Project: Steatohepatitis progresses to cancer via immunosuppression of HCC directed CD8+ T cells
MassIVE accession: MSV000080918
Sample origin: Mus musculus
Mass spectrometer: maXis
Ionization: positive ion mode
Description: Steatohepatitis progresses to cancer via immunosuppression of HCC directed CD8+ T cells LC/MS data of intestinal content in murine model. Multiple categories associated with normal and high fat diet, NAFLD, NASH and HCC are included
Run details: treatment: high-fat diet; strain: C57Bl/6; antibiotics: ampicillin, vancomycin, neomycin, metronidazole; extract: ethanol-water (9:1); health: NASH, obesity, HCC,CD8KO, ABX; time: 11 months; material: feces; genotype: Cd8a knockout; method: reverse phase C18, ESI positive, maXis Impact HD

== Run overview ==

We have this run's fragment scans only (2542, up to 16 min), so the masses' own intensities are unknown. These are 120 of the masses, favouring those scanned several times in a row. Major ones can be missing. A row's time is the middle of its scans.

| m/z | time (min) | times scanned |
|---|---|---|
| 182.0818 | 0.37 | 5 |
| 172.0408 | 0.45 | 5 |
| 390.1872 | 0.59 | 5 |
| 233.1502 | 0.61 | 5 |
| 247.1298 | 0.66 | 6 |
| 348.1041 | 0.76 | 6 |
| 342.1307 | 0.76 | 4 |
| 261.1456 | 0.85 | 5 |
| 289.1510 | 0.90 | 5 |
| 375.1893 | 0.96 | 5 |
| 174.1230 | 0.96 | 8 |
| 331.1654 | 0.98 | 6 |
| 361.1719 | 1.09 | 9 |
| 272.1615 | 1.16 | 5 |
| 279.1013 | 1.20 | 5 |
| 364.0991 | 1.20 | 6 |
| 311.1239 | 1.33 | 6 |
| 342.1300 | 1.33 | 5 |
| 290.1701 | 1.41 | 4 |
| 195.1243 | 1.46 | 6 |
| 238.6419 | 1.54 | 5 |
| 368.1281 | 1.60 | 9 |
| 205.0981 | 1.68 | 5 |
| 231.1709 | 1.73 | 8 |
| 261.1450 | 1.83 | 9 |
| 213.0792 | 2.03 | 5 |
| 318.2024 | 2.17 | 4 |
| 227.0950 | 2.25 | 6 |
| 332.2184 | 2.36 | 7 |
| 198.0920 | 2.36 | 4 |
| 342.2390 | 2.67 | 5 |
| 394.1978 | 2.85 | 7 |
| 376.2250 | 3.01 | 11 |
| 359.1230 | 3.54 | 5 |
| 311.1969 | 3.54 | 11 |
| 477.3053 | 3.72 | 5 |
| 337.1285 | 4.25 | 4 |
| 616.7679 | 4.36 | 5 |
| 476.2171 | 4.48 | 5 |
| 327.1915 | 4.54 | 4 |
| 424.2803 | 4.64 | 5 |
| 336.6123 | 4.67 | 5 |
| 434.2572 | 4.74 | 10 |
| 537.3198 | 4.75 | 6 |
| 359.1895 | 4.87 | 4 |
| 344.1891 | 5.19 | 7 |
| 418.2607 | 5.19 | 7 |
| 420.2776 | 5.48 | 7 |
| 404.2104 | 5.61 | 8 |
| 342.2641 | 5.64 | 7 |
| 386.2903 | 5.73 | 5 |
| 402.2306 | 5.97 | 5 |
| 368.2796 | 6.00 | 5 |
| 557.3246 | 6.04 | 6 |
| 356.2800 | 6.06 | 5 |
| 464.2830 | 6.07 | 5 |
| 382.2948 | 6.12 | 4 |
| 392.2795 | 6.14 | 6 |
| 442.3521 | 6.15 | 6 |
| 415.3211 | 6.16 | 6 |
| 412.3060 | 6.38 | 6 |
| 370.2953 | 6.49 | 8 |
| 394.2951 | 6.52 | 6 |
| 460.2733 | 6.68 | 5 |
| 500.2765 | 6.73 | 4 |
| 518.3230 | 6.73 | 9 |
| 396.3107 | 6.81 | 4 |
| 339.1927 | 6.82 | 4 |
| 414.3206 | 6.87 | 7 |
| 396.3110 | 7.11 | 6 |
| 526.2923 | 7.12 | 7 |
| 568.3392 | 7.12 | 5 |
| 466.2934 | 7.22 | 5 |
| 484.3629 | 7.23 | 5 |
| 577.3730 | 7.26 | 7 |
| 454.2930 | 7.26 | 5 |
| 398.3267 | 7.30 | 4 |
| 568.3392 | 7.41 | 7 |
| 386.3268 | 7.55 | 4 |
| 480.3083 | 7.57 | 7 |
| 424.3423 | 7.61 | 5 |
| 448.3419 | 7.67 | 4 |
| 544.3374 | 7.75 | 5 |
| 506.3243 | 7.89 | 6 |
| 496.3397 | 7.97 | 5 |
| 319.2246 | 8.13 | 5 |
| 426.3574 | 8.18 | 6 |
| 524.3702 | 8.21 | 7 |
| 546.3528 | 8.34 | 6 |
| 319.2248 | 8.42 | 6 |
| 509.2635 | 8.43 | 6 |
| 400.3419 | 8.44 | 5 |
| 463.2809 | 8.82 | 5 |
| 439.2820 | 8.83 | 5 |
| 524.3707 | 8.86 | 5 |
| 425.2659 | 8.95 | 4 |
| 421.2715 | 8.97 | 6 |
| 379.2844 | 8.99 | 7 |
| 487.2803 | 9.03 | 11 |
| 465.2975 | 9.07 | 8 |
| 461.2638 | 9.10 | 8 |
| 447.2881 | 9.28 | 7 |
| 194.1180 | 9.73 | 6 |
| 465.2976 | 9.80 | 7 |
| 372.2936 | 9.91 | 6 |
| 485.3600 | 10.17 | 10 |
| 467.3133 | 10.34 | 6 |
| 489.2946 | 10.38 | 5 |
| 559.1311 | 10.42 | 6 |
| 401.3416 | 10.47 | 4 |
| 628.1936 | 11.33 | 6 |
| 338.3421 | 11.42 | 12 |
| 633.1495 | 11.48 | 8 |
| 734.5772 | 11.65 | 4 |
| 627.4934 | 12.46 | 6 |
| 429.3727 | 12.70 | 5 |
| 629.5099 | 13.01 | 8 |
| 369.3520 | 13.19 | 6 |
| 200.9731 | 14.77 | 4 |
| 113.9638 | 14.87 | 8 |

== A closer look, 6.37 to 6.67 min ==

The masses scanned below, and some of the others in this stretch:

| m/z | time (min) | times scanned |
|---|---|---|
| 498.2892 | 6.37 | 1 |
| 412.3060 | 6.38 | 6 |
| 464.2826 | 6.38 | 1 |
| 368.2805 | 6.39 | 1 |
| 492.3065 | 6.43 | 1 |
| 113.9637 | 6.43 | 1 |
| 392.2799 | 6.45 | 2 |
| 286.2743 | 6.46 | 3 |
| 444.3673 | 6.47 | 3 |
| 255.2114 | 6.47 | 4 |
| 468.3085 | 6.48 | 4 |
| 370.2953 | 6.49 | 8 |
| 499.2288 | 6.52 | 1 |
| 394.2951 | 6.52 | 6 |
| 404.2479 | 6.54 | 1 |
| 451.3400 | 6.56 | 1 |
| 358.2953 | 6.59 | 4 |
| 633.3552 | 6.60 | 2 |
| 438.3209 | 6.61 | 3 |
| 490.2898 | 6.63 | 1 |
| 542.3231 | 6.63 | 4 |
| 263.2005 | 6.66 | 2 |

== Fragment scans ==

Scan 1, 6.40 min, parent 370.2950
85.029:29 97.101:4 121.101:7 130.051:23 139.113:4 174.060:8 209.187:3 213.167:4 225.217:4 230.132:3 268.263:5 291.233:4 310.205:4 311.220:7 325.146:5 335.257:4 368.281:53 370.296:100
Lipid: CAR 14:1 (C21H39NO4, [M+H]+).
Peaks: m/z 370.296 C21H40NO4+ precursor; m/z 335.257 C21H35O3+ (loss of H2O + NH3); m/z 311.220 C18H31O4+ (loss of C3H9N); m/z 291.233 C19H31O2+; m/z 268.263 C17H34NO+; m/z 139.113 C9H15O+; m/z 130.051 C5H8NO3+; m/z 121.101 C9H13+; m/z 97.101 C7H13+; m/z 85.029 C4H5O2+

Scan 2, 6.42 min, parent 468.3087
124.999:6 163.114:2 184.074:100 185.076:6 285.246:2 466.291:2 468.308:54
Composition C22H47NO7P+; not identified further. Confidence 1.00. Likely class: Glycerophospholipids.
Peaks: m/z 468.308 C22H47NO7P+ precursor; m/z 124.999 C2H6O4P+

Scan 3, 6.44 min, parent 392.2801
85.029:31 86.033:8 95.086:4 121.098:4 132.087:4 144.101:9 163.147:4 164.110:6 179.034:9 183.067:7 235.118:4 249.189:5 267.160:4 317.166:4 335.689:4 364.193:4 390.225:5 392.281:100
Comes out with scan 1, and the two masses fit one molecule, C21H39NO4, as [M+H]+ there and [M+Na]+ here. That would make the ion C21H39NNaO4+.
Peaks: m/z 392.281 C21H39NNaO4+ precursor; m/z 267.160 C15H23O4+; m/z 183.067 C9H11O4+; m/z 144.101 C7H14NO2+; m/z 95.086 C7H11+; m/z 85.029 C4H5O2+

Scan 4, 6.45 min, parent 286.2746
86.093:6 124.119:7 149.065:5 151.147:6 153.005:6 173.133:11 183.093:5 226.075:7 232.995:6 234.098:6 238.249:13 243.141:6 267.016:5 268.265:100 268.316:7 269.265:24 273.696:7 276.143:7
Likely formula C17H35NO2 ([M+H]+, ion C17H36NO2+). Confidence 0.74.
Peaks: m/z 268.265 C17H34NO+ (loss of H2O); m/z 151.147 C11H19+

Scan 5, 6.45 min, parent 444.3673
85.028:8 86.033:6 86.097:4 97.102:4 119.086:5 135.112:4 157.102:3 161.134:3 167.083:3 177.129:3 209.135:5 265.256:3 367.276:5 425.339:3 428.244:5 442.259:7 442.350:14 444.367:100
Ion formula probably C25H50NO5+. This scan alone may not settle the call.

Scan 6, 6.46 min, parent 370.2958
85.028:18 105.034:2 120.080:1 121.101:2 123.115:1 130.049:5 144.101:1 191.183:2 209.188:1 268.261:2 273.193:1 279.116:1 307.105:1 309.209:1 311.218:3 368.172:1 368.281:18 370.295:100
Fragments are those of a acylcarnitine. Mass fits CAR 14:1, C21H39NO4, as [M+H]+. The chain is known only by its carbons and double bonds.
Peaks: m/z 370.295 C21H40NO4+ precursor; m/z 268.261 C17H34NO+; m/z 209.188 C14H25O+; m/z 144.101 C7H14NO2+; m/z 130.049 C5H8NO3+; m/z 123.115 C9H15+; m/z 121.101 C9H13+; m/z 120.080 C8H10N+; m/z 105.034 C7H5O+; m/z 85.028 C4H5O2+

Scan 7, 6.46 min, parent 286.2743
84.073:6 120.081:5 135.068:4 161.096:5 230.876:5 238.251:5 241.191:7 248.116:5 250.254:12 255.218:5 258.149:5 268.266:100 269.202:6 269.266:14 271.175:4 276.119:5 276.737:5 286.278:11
Likely formula C17H35NO2 ([M+H]+, ion C17H36NO2+). Confidence 0.94.
Peaks: m/z 268.266 C17H34NO+ (loss of H2O); m/z 250.254 C17H32N+ (loss of 2 H2O); m/z 238.251 C16H32N+ (loss of CH4O2)

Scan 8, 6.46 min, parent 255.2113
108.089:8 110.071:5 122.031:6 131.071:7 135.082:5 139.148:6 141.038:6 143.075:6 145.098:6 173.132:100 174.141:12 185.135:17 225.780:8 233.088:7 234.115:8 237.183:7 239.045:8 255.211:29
By mass alone: 139.148 C10H19+. Formula candidates: C19H27+ 0.20. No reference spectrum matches.

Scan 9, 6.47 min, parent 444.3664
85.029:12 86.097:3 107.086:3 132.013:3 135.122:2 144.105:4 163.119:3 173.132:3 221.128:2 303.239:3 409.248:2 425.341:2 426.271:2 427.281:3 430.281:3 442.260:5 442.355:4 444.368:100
Ion formula probably C25H50NO5+. This scan alone may not settle the call.

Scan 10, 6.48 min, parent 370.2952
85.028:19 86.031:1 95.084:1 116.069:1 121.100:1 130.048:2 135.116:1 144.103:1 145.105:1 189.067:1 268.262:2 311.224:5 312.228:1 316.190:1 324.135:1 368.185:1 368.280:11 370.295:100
acylcarnitine; CAR 14:1; C21H39NO4; [M+H]+.
Peaks: m/z 370.295 C21H40NO4+ precursor; m/z 311.224 C18H31O4+ (loss of C3H9N); m/z 268.262 C17H34NO+; m/z 144.103 C7H14NO2+; m/z 130.048 C5H8NO3+; m/z 121.100 C9H13+; m/z 95.084 C7H11+; m/z 85.028 C4H5O2+

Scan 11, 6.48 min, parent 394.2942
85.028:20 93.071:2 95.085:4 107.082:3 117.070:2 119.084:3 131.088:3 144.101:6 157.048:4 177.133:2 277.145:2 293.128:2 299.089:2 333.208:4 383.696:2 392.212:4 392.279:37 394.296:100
Composition C23H40NO4+; not identified further.

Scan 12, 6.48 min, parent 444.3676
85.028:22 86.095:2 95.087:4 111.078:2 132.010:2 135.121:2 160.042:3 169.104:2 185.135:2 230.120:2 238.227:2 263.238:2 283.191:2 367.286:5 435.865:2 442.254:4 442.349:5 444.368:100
Ion formula probably C25H50NO5+. Confidence 0.72.
Peaks: m/z 444.368 C25H50NO5+ precursor; m/z 367.286 C22H39O4+; m/z 95.087 C7H11+; m/z 86.095 C5H12N+; m/z 85.028 C4H5O2+

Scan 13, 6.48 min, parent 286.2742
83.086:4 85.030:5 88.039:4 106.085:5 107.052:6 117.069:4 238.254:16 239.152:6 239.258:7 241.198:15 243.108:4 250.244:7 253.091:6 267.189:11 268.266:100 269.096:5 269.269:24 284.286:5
Likely formula C17H35NO2 ([M+H]+, ion C17H36NO2+). Confidence 0.85.
Peaks: m/z 268.266 C17H34NO+ (loss of H2O); m/z 238.254 C16H32N+ (loss of CH4O2); m/z 106.085 C4H12NO2+; m/z 88.039 C3H6NO2+; m/z 83.086 C6H11+

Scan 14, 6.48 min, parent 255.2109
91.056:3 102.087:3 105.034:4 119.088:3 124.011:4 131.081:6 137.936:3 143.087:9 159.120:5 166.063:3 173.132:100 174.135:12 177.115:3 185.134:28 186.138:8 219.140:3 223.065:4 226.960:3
Formula candidates: C19H27+ 0.50. Assuming C19H27+: fragments: 185.134 C14H17+, 173.132 C13H17+, 143.087 C11H11+. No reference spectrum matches.

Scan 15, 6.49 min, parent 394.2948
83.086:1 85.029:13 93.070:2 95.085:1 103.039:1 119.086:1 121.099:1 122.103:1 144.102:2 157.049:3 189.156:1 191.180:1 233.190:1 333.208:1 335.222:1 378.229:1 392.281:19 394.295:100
Fragments are those of a acylcarnitine. Mass fits CAR 16:3, C23H39NO4, as [M+H]+. The chain is known only by its carbons and double bonds.
Peaks: m/z 394.295 C23H40NO4+ precursor; m/z 335.222 C20H31O4+ (loss of C3H9N); m/z 233.190 C16H25O+; m/z 191.180 C14H23+; m/z 157.049 C7H9O4+; m/z 144.102 C7H14NO2+; m/z 119.086 C9H11+; m/z 103.039 C4H7O3+; m/z 95.085 C7H11+; m/z 93.070 C7H9+; m/z 85.029 C4H5O2+; m/z 83.086 C6H11+

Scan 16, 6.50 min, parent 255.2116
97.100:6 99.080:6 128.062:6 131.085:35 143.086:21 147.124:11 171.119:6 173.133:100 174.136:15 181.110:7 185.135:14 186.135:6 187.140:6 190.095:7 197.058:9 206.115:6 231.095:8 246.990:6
Formula candidates: C19H27+ 0.62. Assuming C19H27+: assigned ions: 173.133 C13H17+, 143.086 C11H11+, 131.085 C10H11+, 97.100 C7H13+. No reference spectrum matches.

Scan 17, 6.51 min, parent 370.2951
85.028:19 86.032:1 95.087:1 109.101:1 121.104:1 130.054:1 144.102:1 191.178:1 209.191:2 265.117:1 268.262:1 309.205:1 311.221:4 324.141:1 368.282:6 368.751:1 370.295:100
CAR 14:1, C21H39NO4, [M+H]+; acylcarnitine by its class-specific fragments.
Peaks: m/z 370.295 C21H40NO4+ precursor; m/z 311.221 C18H31O4+ (loss of C3H9N); m/z 209.191 C14H25O+; m/z 191.178 C14H23+; m/z 144.102 C7H14NO2+; m/z 109.101 C8H13+; m/z 85.028 C4H5O2+

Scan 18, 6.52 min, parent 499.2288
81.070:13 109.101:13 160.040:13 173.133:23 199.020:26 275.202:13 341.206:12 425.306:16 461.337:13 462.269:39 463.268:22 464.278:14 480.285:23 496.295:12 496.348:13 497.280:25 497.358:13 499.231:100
By mass alone: 81.070 C6H9+. No confident formula. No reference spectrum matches.

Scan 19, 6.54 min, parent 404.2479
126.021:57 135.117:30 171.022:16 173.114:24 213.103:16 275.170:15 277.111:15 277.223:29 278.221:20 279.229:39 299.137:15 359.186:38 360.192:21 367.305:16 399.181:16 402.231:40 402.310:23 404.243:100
Ion formula probably C20H38NO5S+. This scan alone may not settle the call.

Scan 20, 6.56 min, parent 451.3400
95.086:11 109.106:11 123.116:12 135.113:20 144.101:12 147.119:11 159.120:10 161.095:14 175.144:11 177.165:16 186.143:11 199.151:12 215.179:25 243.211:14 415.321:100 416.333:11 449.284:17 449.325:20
Ion formula probably C27H47O5+. Confidence 0.60.
Peaks: m/z 415.321 C27H43O3+ (loss of 2 H2O); m/z 243.211 C18H27+; m/z 215.179 C16H23+; m/z 177.165 C13H21+; m/z 161.095 C11H13O+; m/z 123.116 C9H15+; m/z 95.086 C7H11+

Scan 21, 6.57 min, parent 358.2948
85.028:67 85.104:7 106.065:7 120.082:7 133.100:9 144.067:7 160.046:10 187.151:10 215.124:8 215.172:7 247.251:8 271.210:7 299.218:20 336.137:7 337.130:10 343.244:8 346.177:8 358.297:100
Ion formula probably C20H40NO4+. This scan alone may not settle the call.

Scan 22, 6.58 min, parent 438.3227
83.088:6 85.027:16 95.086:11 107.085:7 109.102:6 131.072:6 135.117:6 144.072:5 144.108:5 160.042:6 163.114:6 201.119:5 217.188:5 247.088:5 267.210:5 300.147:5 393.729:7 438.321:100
Ion formula probably C25H44NO5+. This scan alone may not settle the call.

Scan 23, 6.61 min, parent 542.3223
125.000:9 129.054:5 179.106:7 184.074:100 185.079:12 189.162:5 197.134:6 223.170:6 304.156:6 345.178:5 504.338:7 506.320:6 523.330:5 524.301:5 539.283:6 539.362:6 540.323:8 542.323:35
Probably LPC 20:5, C28H48NO7P, as [M+H]+. Confidence 0.75.
Peaks: m/z 542.323 C28H49NO7P+ precursor; m/z 304.156 C17H22NO4+; m/z 223.170 C14H23O2+; m/z 197.134 C15H17+; m/z 189.162 C14H21+; m/z 179.106 C11H15O2+; m/z 129.054 C6H9O3+; m/z 125.000 C2H6O4P+

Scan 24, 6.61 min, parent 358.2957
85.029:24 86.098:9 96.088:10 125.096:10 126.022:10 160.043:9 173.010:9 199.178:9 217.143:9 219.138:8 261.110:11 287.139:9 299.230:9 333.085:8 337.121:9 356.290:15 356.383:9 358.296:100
Ion formula probably C20H40NO4+. This scan alone may not settle the call.

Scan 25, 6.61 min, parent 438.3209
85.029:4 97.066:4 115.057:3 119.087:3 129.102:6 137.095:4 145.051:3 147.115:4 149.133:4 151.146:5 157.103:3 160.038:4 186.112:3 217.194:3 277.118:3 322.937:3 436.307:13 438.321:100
Ion formula probably C25H44NO5+. This scan alone may not settle the call.

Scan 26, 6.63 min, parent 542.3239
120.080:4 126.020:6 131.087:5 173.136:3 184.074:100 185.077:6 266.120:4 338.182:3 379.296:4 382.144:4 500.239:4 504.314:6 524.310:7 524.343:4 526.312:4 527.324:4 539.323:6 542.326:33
A weak lead: LPC 20:5, C28H48NO7P, [M+H]+. Confidence 0.58.
Peaks: m/z 542.326 C28H49NO7P+ precursor; m/z 524.310 C28H47NO6P+ (loss of H2O); m/z 266.120 C17H16NO2+; m/z 126.020 C5H4NO3+; m/z 120.080 C8H10N+

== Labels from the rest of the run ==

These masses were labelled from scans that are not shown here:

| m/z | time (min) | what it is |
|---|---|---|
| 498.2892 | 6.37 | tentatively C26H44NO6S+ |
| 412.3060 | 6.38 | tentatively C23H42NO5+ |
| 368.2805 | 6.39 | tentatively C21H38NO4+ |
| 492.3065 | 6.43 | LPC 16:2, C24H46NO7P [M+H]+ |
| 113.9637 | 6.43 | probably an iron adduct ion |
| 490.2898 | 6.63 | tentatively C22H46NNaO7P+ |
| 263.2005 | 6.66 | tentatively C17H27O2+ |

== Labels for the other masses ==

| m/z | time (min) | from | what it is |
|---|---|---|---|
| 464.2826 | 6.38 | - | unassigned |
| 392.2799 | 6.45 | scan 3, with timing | probably [M+Na]+ of the molecule that gives 370.2953 (CAR 14:1) |
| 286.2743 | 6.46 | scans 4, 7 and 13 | probably C17H35NO2 [M+H]+ |
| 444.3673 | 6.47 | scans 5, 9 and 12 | tentatively C25H50NO5+ |
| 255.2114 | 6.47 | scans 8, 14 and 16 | unassigned |
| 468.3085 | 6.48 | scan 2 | C22H47NO7P+ |
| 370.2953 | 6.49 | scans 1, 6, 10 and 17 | CAR 14:1, C21H39NO4 [M+H]+ |
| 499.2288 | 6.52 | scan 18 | unassigned |
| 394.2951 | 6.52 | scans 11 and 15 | CAR 16:3, C23H39NO4 [M+H]+ |
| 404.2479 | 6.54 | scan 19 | tentatively C20H38NO5S+ |
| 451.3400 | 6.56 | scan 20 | tentatively C27H47O5+ |
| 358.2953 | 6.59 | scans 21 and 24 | tentatively C20H40NO4+ |
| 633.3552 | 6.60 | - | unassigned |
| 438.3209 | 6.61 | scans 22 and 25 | tentatively C25H44NO5+ |
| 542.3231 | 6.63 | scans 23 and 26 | likely LPC 20:5, C28H48NO7P [M+H]+ |

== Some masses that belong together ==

- At 6.49 min, 2 masses probably come from one molecule, CAR 14:1 (C21H39NO4): 370.2953 [M+H]+ and 392.2799 [M+Na]+.